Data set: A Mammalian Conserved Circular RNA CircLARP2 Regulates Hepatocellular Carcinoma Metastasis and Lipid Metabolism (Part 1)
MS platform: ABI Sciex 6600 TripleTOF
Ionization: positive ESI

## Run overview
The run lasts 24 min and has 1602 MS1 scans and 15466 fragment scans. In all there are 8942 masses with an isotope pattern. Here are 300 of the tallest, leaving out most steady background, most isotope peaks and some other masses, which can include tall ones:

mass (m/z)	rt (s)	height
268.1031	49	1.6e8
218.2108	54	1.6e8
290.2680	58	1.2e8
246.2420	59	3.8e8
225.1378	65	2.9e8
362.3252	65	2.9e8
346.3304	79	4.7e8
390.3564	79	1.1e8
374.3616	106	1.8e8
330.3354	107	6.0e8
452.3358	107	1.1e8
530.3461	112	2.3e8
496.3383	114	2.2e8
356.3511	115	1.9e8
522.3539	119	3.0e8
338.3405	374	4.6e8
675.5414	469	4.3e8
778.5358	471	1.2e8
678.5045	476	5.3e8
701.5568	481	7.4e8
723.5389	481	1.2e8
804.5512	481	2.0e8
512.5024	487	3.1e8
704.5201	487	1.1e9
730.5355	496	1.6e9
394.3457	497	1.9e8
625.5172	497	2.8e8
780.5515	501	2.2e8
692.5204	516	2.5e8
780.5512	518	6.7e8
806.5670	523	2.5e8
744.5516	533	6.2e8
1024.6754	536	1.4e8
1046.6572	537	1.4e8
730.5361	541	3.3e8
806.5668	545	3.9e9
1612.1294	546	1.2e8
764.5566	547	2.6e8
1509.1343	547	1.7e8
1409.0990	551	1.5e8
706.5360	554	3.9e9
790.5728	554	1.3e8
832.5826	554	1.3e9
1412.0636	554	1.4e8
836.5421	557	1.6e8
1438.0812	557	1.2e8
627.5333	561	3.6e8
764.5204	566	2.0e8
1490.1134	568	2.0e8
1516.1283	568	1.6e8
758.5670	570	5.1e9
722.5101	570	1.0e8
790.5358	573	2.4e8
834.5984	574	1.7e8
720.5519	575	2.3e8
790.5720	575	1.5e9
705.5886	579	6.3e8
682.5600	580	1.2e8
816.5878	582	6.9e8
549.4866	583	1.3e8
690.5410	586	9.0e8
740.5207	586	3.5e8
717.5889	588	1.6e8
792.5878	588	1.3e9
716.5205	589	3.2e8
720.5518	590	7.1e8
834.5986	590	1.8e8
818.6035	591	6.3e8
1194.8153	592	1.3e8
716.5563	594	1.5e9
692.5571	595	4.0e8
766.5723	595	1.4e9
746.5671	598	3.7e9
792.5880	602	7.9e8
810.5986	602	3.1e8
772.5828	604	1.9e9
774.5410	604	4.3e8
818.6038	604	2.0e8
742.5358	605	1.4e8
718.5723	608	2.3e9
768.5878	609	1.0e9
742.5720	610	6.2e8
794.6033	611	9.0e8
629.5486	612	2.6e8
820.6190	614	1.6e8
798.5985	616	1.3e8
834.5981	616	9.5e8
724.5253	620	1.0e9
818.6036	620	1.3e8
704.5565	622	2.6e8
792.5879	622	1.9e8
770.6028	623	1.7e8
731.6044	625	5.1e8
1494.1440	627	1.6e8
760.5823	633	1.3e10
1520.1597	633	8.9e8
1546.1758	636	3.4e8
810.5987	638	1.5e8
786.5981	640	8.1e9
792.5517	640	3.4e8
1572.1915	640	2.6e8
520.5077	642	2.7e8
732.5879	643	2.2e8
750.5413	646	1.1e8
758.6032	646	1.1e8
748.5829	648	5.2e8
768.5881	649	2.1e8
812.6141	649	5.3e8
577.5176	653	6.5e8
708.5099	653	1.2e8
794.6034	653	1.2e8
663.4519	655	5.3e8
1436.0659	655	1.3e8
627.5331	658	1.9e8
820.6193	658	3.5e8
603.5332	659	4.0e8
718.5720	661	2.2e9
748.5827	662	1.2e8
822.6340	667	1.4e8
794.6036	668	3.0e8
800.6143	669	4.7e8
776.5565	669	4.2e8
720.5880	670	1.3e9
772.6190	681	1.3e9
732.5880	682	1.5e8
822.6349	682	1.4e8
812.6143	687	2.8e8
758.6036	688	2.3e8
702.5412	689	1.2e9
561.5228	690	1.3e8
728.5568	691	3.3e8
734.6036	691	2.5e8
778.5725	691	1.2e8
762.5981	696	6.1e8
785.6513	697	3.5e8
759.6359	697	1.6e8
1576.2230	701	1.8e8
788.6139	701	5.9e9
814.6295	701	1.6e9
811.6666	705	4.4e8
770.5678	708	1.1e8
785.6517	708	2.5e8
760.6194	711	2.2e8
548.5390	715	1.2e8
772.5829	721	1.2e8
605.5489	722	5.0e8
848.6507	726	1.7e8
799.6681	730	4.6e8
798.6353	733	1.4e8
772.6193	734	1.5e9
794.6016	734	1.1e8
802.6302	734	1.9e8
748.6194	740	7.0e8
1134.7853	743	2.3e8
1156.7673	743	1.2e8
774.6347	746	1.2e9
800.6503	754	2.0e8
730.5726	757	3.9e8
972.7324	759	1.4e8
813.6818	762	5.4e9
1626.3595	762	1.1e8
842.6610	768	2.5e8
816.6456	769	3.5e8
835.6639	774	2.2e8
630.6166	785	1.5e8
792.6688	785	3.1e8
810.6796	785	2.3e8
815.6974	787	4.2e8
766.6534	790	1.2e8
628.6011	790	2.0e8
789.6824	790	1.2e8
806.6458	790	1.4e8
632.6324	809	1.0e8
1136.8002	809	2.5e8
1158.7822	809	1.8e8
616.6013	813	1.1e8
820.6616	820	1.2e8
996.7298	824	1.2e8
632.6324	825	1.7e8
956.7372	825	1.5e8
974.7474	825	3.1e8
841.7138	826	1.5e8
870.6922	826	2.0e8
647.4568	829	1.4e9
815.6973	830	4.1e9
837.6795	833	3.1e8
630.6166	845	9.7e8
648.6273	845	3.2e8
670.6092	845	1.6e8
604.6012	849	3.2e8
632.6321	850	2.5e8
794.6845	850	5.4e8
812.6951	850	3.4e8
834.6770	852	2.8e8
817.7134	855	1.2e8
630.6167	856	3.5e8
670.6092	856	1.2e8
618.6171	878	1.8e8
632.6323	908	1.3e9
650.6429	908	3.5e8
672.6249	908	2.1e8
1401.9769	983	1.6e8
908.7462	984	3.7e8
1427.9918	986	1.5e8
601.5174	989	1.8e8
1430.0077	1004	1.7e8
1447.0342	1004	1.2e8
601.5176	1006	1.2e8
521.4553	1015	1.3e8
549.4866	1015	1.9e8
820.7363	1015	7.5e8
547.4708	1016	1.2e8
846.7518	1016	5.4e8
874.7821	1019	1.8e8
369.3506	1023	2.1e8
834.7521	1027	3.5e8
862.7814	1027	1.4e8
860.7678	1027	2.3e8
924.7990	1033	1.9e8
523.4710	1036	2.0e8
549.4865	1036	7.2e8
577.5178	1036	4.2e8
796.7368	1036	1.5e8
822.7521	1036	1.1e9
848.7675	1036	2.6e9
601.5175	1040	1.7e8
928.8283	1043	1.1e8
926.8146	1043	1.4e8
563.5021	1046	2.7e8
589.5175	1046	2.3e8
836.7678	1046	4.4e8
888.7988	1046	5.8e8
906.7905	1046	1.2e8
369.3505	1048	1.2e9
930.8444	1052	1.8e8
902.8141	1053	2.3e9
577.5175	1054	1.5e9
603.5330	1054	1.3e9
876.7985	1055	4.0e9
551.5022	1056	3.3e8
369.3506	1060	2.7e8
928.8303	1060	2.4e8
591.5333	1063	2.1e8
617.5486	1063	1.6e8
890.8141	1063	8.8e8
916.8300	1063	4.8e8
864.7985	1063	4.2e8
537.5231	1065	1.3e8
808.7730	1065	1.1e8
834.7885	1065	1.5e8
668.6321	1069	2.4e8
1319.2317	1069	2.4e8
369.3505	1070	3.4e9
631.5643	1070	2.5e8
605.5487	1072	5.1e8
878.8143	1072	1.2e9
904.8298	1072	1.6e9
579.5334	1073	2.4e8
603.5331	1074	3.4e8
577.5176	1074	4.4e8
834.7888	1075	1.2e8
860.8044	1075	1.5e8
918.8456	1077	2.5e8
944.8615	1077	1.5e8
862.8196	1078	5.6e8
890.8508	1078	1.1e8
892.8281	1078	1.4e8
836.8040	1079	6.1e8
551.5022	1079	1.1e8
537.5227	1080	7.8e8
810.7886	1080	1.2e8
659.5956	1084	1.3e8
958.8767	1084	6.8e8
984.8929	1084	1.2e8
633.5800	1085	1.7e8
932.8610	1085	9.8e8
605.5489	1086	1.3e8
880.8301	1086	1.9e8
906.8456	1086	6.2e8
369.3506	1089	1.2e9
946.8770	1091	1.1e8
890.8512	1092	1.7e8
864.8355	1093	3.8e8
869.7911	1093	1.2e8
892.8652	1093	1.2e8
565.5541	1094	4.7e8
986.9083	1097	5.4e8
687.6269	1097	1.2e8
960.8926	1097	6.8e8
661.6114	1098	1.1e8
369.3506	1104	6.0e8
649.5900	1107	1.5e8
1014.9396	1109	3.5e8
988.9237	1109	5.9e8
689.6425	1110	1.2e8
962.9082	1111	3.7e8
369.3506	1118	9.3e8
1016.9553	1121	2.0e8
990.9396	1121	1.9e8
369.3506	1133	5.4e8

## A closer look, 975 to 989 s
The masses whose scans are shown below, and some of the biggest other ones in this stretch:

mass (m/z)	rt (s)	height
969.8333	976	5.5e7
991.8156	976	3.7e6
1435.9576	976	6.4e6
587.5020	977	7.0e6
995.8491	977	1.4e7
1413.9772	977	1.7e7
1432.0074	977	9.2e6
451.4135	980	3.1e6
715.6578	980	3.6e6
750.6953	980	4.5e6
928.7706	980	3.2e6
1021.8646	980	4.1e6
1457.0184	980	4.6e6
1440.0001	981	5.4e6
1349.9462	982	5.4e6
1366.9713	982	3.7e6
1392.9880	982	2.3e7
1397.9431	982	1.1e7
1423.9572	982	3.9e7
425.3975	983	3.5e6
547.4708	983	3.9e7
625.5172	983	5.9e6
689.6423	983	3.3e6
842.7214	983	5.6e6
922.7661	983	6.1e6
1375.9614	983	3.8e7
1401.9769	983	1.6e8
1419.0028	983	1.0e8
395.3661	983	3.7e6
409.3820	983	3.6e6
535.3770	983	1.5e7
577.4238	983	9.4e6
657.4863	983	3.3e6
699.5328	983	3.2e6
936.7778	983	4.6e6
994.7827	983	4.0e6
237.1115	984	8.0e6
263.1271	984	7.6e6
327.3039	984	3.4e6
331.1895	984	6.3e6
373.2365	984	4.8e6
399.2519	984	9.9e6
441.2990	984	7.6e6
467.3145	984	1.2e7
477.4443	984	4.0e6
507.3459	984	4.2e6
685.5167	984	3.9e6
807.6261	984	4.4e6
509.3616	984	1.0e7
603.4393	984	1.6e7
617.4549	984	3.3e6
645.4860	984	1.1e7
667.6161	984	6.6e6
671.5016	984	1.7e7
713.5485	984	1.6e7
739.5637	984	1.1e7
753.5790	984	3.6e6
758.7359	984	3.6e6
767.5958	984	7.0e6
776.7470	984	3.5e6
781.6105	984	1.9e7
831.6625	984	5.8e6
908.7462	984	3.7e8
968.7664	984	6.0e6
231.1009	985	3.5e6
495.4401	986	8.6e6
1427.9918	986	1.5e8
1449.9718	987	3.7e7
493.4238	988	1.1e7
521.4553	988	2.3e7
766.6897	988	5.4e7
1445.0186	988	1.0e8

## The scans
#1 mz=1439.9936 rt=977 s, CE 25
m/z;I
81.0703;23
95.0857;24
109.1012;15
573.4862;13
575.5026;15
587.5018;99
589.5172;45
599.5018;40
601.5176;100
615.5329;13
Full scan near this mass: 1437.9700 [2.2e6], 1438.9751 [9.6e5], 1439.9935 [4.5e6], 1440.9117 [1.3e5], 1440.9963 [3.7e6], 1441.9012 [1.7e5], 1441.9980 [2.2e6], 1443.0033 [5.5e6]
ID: Small ions: 109.1012 C8H13+, 95.0857 C7H11+, 81.0703 C6H9+.

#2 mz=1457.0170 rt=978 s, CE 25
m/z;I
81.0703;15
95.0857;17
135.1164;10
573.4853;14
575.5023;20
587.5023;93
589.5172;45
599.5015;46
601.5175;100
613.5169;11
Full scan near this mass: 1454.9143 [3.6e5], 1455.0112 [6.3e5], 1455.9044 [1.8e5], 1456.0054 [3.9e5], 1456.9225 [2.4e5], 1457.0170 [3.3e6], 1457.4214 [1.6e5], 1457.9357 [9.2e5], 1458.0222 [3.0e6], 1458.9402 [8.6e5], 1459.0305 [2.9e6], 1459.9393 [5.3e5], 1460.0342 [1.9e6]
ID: Small ions: 135.1164 C10H15+, 95.0857 C7H11+, 81.0703 C6H9+.

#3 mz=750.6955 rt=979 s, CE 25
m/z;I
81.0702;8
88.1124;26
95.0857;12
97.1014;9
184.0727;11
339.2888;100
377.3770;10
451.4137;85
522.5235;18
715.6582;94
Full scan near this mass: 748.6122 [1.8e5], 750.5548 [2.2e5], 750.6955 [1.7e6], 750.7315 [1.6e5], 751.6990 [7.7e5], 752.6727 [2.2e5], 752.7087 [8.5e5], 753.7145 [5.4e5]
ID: The ion is C47H92NO5+. (p = 1.00). Class: Glycerolipids.
Assigned peaks:
- 715.6582 C47H87O4+ (H2O + NH3 lost)
- 522.5235 C34H68NO2+
- 451.4137 C29H55O3+
- 377.3770 C26H49O+
- 339.2888 C21H39O3+
- 97.1014 C7H13+
- 95.0857 C7H11+
- 81.0702 C6H9+

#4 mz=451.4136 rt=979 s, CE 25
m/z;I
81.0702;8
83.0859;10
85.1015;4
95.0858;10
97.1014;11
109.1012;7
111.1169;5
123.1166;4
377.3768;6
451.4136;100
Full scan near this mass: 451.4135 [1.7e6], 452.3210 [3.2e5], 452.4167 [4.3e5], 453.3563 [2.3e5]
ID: Elutes with scan 3, which has this ion among its fragments, so it may be a piece broken off in the ion source. Without that clue: The ion is C29H55O3+. (p = 0.99). Class: Glycerolipids.
Assigned peaks:
- 451.4136 precursor
- 377.3768 C26H49O+ (C3H6O2 lost)
- 123.1166 C9H15+
- 111.1169 C8H15+
- 109.1012 C8H13+
- 97.1014 C7H13+
- 95.0858 C7H11+
- 85.1015 C6H13+
- 83.0859 C6H11+
- 81.0702 C6H9+

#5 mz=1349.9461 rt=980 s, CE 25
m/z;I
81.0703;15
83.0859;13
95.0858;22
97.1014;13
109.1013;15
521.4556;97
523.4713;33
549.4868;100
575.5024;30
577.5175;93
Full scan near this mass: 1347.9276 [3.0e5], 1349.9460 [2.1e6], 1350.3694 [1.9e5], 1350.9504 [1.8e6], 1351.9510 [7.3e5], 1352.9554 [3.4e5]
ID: Small ions: 109.1013 C8H13+, 97.1014 C7H13+, 95.0858 C7H11+, 83.0859 C6H11+, 81.0703 C6H9+.

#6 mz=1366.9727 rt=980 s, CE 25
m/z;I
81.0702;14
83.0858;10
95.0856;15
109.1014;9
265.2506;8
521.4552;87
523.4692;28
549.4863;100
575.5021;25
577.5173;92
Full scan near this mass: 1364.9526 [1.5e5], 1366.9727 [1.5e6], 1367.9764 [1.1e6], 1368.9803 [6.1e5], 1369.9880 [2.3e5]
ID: Best ion formula, uncertain: C73H142NO17P2+. Some main peaks are unassigned, so the spectrum may be mixed.

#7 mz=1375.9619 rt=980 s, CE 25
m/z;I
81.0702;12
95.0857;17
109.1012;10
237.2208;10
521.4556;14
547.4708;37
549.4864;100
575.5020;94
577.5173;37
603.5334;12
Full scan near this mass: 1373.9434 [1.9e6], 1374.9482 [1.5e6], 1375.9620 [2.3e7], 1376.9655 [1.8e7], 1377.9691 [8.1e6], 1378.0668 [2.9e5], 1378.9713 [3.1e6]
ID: The ion is C75H141O17P2+. Some main peaks are unassigned, so the spectrum may be mixed.

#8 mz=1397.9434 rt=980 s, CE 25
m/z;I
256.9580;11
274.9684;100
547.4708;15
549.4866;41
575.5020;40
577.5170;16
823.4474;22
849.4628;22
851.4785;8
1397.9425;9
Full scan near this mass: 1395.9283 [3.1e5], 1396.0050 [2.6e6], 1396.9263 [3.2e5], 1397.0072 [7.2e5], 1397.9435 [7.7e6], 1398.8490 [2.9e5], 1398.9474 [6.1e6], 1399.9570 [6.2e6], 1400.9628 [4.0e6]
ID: Comes out with scan 7, and together they fit one molecule, C75H140O17P2, as [M+H]+ there and [M+Na]+ here. Tentatively the lipid CL 66:3 (C75H140O17P2, [M+Na]+). Some main peaks are unassigned, so the spectrum may be mixed.

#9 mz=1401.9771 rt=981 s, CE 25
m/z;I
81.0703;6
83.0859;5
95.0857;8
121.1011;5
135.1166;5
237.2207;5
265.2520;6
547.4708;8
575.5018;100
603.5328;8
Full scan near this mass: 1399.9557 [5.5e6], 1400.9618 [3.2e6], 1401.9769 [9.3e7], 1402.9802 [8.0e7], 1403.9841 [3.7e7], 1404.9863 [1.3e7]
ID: Best ion formula, uncertain: C77H143O17P2+. Some main peaks are unassigned, so the spectrum may be mixed.

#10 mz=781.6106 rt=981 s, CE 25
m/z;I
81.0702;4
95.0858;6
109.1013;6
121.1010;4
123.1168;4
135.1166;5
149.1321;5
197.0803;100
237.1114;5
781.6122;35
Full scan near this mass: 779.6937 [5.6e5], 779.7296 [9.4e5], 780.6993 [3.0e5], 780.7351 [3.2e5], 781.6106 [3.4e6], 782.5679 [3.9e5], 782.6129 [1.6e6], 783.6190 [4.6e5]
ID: Small ions: 149.1321 C11H17+, 109.1013 C8H13+, 95.0858 C7H11+.

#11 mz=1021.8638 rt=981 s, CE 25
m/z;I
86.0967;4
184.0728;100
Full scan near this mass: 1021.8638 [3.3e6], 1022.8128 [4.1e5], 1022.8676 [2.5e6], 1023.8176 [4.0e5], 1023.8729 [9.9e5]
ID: Best ion formula, uncertain: C61H118N2O7P+. (p = 0.64).
Assigned peaks:
- 184.0728 C5H15NO4P+

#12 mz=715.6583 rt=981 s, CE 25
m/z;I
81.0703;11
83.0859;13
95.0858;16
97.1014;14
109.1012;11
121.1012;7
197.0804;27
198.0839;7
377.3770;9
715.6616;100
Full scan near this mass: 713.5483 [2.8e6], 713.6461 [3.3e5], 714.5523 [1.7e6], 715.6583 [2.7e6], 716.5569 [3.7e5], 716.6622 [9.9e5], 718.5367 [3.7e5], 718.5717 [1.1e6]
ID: Appears at about the same time as scan 3, whose fragments include this mass, so it may be a piece formed before the scan. Going by this scan only: Ion C47H87O4+, likely [M+H-H2O]+ of C47H88O5; structure open. (p = 0.93).
Assigned peaks:
- 715.6616 precursor
- 377.3770 C26H49O+
- 197.0804 C10H13O4+
- 121.1012 C9H13+
- 109.1012 C8H13+
- 97.1014 C7H13+
- 95.0858 C7H11+
- 83.0859 C6H11+
- 81.0703 C6H9+

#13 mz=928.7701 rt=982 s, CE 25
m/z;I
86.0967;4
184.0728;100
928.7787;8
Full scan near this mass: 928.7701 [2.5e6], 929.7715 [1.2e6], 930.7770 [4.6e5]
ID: Lipid PC 46:1 (C54H106NO8P, [M+H]+); chains and positions are not fixed. (p = 1.00).
Assigned peaks:
- 928.7787 precursor
- 184.0728 C5H15NO4P+

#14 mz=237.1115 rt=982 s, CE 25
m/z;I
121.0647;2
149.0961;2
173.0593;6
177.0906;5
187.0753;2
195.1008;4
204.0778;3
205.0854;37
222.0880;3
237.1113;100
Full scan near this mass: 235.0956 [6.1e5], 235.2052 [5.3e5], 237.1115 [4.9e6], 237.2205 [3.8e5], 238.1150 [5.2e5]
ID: The ion is C13H17O4+. (p = 1.00). Class: Benzopyrans.
Assigned peaks:
- 237.1113 precursor
- 205.0854 C12H13O3+ (CH4O lost)
- 195.1008 C11H15O3+ (C2H2O lost)
- 187.0753 C12H11O2+
- 177.0906 C11H13O2+ (C2H4O2 lost)
- 173.0593 C11H9O2+
- 149.0961 C10H13O+ (C3H4O3 lost)
- 121.0647 C8H9O+

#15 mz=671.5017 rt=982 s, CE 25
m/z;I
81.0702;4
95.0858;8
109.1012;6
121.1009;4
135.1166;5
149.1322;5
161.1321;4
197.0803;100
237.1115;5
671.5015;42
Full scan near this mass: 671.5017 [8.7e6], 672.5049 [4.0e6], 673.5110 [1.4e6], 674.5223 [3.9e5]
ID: Ion C45H67O4+; neutral C45H66O4, RDBE 13; structure open.
Assigned peaks:
- 671.5015 precursor
- 237.1115 C13H17O4+
- 197.0803 C10H13O4+
- 149.1322 C11H17+
- 135.1166 C10H15+
- 121.1009 C9H13+
- 109.1012 C8H13+
- 95.0858 C7H11+
- 81.0702 C6H9+

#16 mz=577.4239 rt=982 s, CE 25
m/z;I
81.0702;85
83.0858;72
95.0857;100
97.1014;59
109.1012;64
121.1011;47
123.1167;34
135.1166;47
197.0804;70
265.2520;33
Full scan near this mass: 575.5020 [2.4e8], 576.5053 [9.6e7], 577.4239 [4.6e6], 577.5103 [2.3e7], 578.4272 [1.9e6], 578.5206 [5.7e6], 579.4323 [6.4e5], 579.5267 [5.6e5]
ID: Tentative formulas, best first: C38H57O4+, score 0.86. If C38H57O4+: fragment formulas: 265.2520 C18H33O+, 197.0804 C10H13O4+, 135.1166 C10H15+, 123.1167 C9H15+, 121.1011 C9H13+, 109.1012 C8H13+, 97.1014 C7H13+, 95.0857 C7H11+, 83.0858 C6H11+, 81.0702 C6H9+. The spectrum may be mixed.

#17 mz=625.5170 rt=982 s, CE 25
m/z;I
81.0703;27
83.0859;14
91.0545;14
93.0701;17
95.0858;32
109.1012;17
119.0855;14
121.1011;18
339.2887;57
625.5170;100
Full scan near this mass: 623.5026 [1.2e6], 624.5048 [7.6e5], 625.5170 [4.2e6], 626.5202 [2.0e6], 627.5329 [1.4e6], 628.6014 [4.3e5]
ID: Ion C41H69O4+, likely [M+H-H2O]+ of C41H70O5; structure open. (p = 0.97). Class: Glycerolipids.
Assigned peaks:
- 625.5170 precursor
- 339.2887 C21H39O3+
- 121.1011 C9H13+
- 119.0855 C9H11+
- 109.1012 C8H13+
- 95.0858 C7H11+
- 93.0701 C7H9+
- 91.0545 C7H7+
- 83.0859 C6H11+
- 81.0703 C6H9+

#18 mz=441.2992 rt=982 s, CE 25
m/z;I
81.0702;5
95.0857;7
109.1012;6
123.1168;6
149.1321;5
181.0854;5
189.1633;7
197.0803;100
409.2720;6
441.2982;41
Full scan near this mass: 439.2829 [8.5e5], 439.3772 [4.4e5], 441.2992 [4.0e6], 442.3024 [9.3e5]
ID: Best ion formula, uncertain: C28H41O4+. (p = 0.89).
Assigned peaks:
- 441.2982 precursor
- 197.0803 C10H13O4+
- 189.1633 C14H21+
- 181.0854 C10H13O3+
- 149.1321 C11H17+
- 123.1168 C9H15+
- 109.1012 C8H13+
- 95.0857 C7H11+
- 81.0702 C6H9+

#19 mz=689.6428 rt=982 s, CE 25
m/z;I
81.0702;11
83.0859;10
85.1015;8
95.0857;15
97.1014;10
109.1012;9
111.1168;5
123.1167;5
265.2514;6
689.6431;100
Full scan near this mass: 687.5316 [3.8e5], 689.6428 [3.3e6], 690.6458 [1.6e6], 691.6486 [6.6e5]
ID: Ion C45H85O4+, likely [M+H-H2O]+ of C45H86O5; structure open. (p = 0.88).
Assigned peaks:
- 689.6431 precursor
- 123.1167 C9H15+
- 111.1168 C8H15+
- 109.1012 C8H13+
- 97.1014 C7H13+
- 95.0857 C7H11+
- 85.1015 C6H13+
- 83.0859 C6H11+
- 81.0702 C6H9+

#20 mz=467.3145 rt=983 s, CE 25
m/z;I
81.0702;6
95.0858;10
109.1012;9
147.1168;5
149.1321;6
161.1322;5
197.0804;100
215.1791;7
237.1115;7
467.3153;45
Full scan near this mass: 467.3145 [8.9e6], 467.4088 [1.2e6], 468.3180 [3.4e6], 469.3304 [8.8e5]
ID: Best ion formula, uncertain: C30H43O4+. (p = 0.74).
Assigned peaks:
- 467.3153 precursor
- 237.1115 C13H17O4+
- 215.1791 C16H23+
- 197.0804 C10H13O4+
- 161.1322 C12H17+
- 149.1321 C11H17+
- 147.1168 C11H15+
- 109.1012 C8H13+
- 95.0858 C7H11+
- 81.0702 C6H9+

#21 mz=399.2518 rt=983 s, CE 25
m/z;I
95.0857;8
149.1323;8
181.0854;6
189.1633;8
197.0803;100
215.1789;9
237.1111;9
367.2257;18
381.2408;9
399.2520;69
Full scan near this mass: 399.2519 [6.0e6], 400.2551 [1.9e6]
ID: The ion is C25H35O4+. (p = 0.98).
Assigned peaks:
- 399.2520 precursor
- 367.2257 C24H31O3+ (CH4O lost)
- 215.1789 C16H23+
- 197.0803 C10H13O4+
- 189.1633 C14H21+
- 181.0854 C10H13O3+
- 149.1323 C11H17+
- 95.0857 C7H11+

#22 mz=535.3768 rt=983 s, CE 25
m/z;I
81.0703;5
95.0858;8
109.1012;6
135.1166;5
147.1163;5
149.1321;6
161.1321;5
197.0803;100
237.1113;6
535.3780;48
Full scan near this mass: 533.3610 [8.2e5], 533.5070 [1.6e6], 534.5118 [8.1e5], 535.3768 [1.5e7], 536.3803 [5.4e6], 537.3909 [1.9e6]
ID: Best ion formula, uncertain: C35H51O4+. (p = 0.69).
Assigned peaks:
- 535.3780 precursor
- 237.1113 C13H17O4+
- 197.0803 C10H13O4+
- 161.1321 C12H17+
- 149.1321 C11H17+
- 147.1163 C11H15+
- 135.1166 C10H15+
- 109.1012 C8H13+
- 95.0858 C7H11+
- 81.0703 C6H9+

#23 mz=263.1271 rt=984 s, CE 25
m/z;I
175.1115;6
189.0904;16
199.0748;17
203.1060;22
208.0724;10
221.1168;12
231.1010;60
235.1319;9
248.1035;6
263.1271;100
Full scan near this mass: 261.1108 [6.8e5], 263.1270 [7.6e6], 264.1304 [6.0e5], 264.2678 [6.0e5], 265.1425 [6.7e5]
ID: The ion is C15H19O4+. (p = 0.99). Class: Prenol lipids.
Assigned peaks:
- 263.1271 precursor
- 231.1010 C14H15O3+ (CH4O lost)
- 221.1168 C13H17O3+ (C2H2O lost)
- 208.0724 C11H12O4+•
- 203.1060 C13H15O2+ (C2H4O2 lost)
- 199.0748 C13H11O2+
- 189.0904 C12H13O2+ (C3H6O2 lost)
- 175.1115 C12H15O+ (C3H4O3 lost)
Ranked candidates for C15H18O4 [M+H]+:
- COC1=C(OC)C(=O)C(C2C=CCCC2)=C(C)C1=O (0.07)
- C=CC=CC(C)C1=C(C)C(=O)C(OC)=C(OC)C1=O (0.05)
- CC=CC=CCC1=C(C)C(=O)C(OC)=C(OC)C1=O (0.04)
- something else (0.84)

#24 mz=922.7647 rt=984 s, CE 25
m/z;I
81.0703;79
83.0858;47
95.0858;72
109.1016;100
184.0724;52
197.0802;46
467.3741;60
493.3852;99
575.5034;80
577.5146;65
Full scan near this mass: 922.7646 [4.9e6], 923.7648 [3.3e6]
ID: Small ions: 109.1016 C8H13+, 95.0858 C7H11+, 83.0858 C6H11+, 81.0703 C6H9+.

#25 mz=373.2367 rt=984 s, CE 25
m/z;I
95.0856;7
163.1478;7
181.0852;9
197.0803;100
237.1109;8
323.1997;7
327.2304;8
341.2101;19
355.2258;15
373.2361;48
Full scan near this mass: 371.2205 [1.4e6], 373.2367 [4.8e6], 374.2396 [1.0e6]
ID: The ion is C23H33O4+. (p = 0.98).
Assigned peaks:
- 373.2361 precursor
- 355.2258 C23H31O3+ (H2O lost)
- 323.1997 C22H27O2+
- 197.0803 C10H13O4+
- 181.0852 C10H13O3+
- 163.1478 C12H19+
- 95.0856 C7H11+

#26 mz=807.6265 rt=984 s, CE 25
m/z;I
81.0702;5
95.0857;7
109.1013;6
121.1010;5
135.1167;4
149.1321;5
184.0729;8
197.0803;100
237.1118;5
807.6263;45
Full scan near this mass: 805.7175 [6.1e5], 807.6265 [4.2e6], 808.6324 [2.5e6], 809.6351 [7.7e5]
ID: Small ions: 149.1321 C11H17+, 109.1013 C8H13+, 95.0857 C7H11+.

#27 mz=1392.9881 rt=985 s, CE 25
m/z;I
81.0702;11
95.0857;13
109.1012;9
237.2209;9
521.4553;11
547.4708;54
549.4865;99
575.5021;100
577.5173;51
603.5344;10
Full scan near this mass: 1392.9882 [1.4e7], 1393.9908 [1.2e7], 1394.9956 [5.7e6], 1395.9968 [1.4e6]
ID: Comes out with scan 8, and together they fit one molecule, C75H140O17P2, as [M+Na]+ there and [M+NH4]+ here. So this ion is probably C75H144NO17P2+.

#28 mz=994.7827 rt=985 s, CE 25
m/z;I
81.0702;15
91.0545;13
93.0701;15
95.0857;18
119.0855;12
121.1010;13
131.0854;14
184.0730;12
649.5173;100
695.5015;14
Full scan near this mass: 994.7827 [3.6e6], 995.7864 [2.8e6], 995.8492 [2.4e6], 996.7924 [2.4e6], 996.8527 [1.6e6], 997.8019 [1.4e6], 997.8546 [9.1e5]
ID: [M+NH4]+ of TG 62:13, C65H100O6 (rule-based lipid annotation).
Assigned peaks:
- 695.5015 C47H67O4+
- 649.5173 C43H69O4+
- 131.0854 C10H11+
- 121.1010 C9H13+
- 119.0855 C9H11+
- 95.0857 C7H11+
- 93.0701 C7H9+
- 91.0545 C7H7+
- 81.0702 C6H9+

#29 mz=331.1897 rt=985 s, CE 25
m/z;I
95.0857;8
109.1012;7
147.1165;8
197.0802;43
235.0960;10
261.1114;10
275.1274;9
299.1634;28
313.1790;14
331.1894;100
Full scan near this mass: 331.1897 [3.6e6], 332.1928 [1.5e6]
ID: The ion is C20H27O4+. (p = 0.99).
Assigned peaks:
- 331.1894 precursor
- 313.1790 C20H25O3+ (H2O lost)
- 299.1634 C19H23O3+ (CH4O lost)
- 275.1274 C16H19O4+ (C4H8 lost)
- 261.1114 C15H17O4+ (C5H10 lost)
- 235.0960 C13H15O4+ (C7H12 lost)
- 197.0802 C10H13O4+
- 147.1165 C11H15+
- 109.1012 C8H13+
- 95.0857 C7H11+

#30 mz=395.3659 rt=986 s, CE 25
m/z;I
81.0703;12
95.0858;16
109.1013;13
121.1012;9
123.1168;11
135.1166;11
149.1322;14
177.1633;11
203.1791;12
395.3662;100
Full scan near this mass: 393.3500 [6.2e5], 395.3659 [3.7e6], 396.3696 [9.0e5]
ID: The ion is C29H47+. (p = 0.99). Class: Steroids and steroid derivatives.
Assigned peaks:
- 395.3662 precursor
- 203.1791 C15H23+
- 177.1633 C13H21+
- 149.1322 C11H17+
- 135.1166 C10H15+
- 123.1168 C9H15+
- 121.1012 C9H13+
- 109.1013 C8H13+
- 95.0858 C7H11+
- 81.0703 C6H9+

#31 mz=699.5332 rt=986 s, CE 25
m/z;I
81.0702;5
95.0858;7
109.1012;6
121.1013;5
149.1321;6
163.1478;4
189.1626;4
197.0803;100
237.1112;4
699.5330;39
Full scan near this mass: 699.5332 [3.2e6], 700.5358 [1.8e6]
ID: Tentative formulas, best first: C47H71O4+, score 0.75. Top candidate: [M+H]+ of C47H70O4. If C47H71O4+: fragments: 197.0803 C10H13O4+, 163.1478 C12H19+, 149.1321 C11H17+, 121.1013 C9H13+, 109.1012 C8H13+, 95.0858 C7H11+, 81.0702 C6H9+.

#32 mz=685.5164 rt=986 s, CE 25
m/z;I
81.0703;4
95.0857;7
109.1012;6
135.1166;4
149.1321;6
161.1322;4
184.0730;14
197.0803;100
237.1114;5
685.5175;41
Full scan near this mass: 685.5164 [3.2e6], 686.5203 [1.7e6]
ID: Small ions: 149.1321 C11H17+, 109.1012 C8H13+, 95.0857 C7H11+.

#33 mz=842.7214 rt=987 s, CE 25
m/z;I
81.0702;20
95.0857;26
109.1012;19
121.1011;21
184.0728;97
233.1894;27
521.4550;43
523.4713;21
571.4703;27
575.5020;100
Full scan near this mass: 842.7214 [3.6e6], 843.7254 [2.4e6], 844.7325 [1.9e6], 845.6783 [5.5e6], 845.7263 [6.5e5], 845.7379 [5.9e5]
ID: Small ions: 121.1011 C9H13+, 109.1012 C8H13+, 95.0857 C7H11+, 81.0702 C6H9+.

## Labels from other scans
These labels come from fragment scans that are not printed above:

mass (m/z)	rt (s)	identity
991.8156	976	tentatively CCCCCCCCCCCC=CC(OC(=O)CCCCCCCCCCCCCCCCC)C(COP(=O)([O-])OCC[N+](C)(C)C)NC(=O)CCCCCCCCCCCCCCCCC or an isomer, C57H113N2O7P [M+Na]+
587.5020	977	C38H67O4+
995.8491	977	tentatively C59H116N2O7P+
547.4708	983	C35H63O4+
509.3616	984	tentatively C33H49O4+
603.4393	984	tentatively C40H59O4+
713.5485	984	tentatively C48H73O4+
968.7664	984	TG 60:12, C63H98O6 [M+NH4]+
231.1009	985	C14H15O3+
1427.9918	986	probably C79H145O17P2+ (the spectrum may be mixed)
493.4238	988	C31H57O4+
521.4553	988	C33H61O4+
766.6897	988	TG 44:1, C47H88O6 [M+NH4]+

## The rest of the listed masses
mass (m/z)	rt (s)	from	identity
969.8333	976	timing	probably [M+H]+ of the molecule that gives 991.8156 (C57H113N2O7P)
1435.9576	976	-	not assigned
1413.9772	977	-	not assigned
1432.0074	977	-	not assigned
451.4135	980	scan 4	C29H55O3+
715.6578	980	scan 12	probably C47H88O5 [M+H-H2O]+
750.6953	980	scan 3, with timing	probably [M+NH4]+ of the molecule that gives 715.6578 (C47H88O5)
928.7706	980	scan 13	PC 46:1, C54H106NO8P [M+H]+
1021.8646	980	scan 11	tentatively C61H118N2O7P+
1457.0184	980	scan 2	not assigned
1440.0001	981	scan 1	not assigned
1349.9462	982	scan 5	not assigned
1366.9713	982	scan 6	tentatively C73H142NO17P2+ (the spectrum may be mixed)
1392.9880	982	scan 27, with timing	probably [M+NH4]+ of the molecule that gives 1397.9431 (tentatively CL 66:3)
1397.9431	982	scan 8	tentatively CL 66:3, C75H140O17P2 [M+Na]+ (the spectrum may be mixed)
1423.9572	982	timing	probably [M+Na]+ of the molecule that gives 1401.9769 (tentatively C77H142O17P2)
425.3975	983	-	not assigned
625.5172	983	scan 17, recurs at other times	probably C41H70O5 [M+H-H2O]+ (perhaps background, or a peak's tail)
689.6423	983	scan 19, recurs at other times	probably C45H86O5 [M+H-H2O]+ (perhaps background, or a peak's tail)
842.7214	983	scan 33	not assigned
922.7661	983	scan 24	not assigned
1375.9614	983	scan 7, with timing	probably [M+H]+ of the molecule that gives 1397.9431 (tentatively CL 66:3)
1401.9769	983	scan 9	tentatively C77H143O17P2+ (the spectrum may be mixed), which with 1423.9572 and 1419.0028 fits [M+H]+ of C77H142O17P2
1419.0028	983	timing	probably [M+NH4]+ of the molecule that gives 1401.9769 (tentatively C77H142O17P2)
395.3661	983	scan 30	C29H47+
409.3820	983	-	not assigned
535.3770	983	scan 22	tentatively C35H51O4+
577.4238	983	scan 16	not assigned
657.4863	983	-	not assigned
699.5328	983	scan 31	not assigned
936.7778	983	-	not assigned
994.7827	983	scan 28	TG 62:13, C65H100O6 [M+NH4]+
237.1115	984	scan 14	C13H17O4+
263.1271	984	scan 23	C15H19O4+
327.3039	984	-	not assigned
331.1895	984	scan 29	C20H27O4+
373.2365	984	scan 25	C23H33O4+
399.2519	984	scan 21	C25H35O4+
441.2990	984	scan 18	tentatively C28H41O4+
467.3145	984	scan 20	tentatively C30H43O4+
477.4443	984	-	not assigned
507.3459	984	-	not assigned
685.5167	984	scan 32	not assigned
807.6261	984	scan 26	not assigned
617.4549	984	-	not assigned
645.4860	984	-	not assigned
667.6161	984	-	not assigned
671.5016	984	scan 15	C45H67O4+
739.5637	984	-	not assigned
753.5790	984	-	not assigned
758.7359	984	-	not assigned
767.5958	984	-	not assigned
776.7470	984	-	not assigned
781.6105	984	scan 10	not assigned
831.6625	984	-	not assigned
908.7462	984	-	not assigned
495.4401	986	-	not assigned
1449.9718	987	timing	probably [M+Na]+ of the molecule that gives 1427.9918 (C79H144O17P2)
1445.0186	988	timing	probably [M+NH4]+ of the molecule that gives 1427.9918 (C79H144O17P2)

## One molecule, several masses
- At 976 s, 2 masses probably come from one molecule, tentatively CCCCCCCCCCCC=CC(OC(=O)CCCCCCCCCCCCCCCCC)C(COP(=O)([O-])OCC[N+](C)(C)C)NC(=O)CCCCCCCCCCCCCCCCC or an isomer (C57H113N2O7P): 991.8156 [M+Na]+ and 969.8333 [M+H]+.
- At 980 s, 2 masses probably come from one molecule, C47H88O5: 715.6578 [M+H-H2O]+ and 750.6953 [M+NH4]+.
- At 982 s, 3 masses probably come from one molecule, tentatively CL 66:3 (C75H140O17P2): 1397.9431 [M+Na]+, 1375.9614 [M+H]+ and 1392.9880 [M+NH4]+.
- At 983 s, 3 masses probably come from one molecule, C77H142O17P2: 1401.9769 [M+H]+, 1423.9572 [M+Na]+ and 1419.0028 [M+NH4]+.
- At 986 s, 3 masses probably come from one molecule, C79H144O17P2: 1427.9918 [M+H]+, 1449.9718 [M+Na]+ and 1445.0186 [M+NH4]+.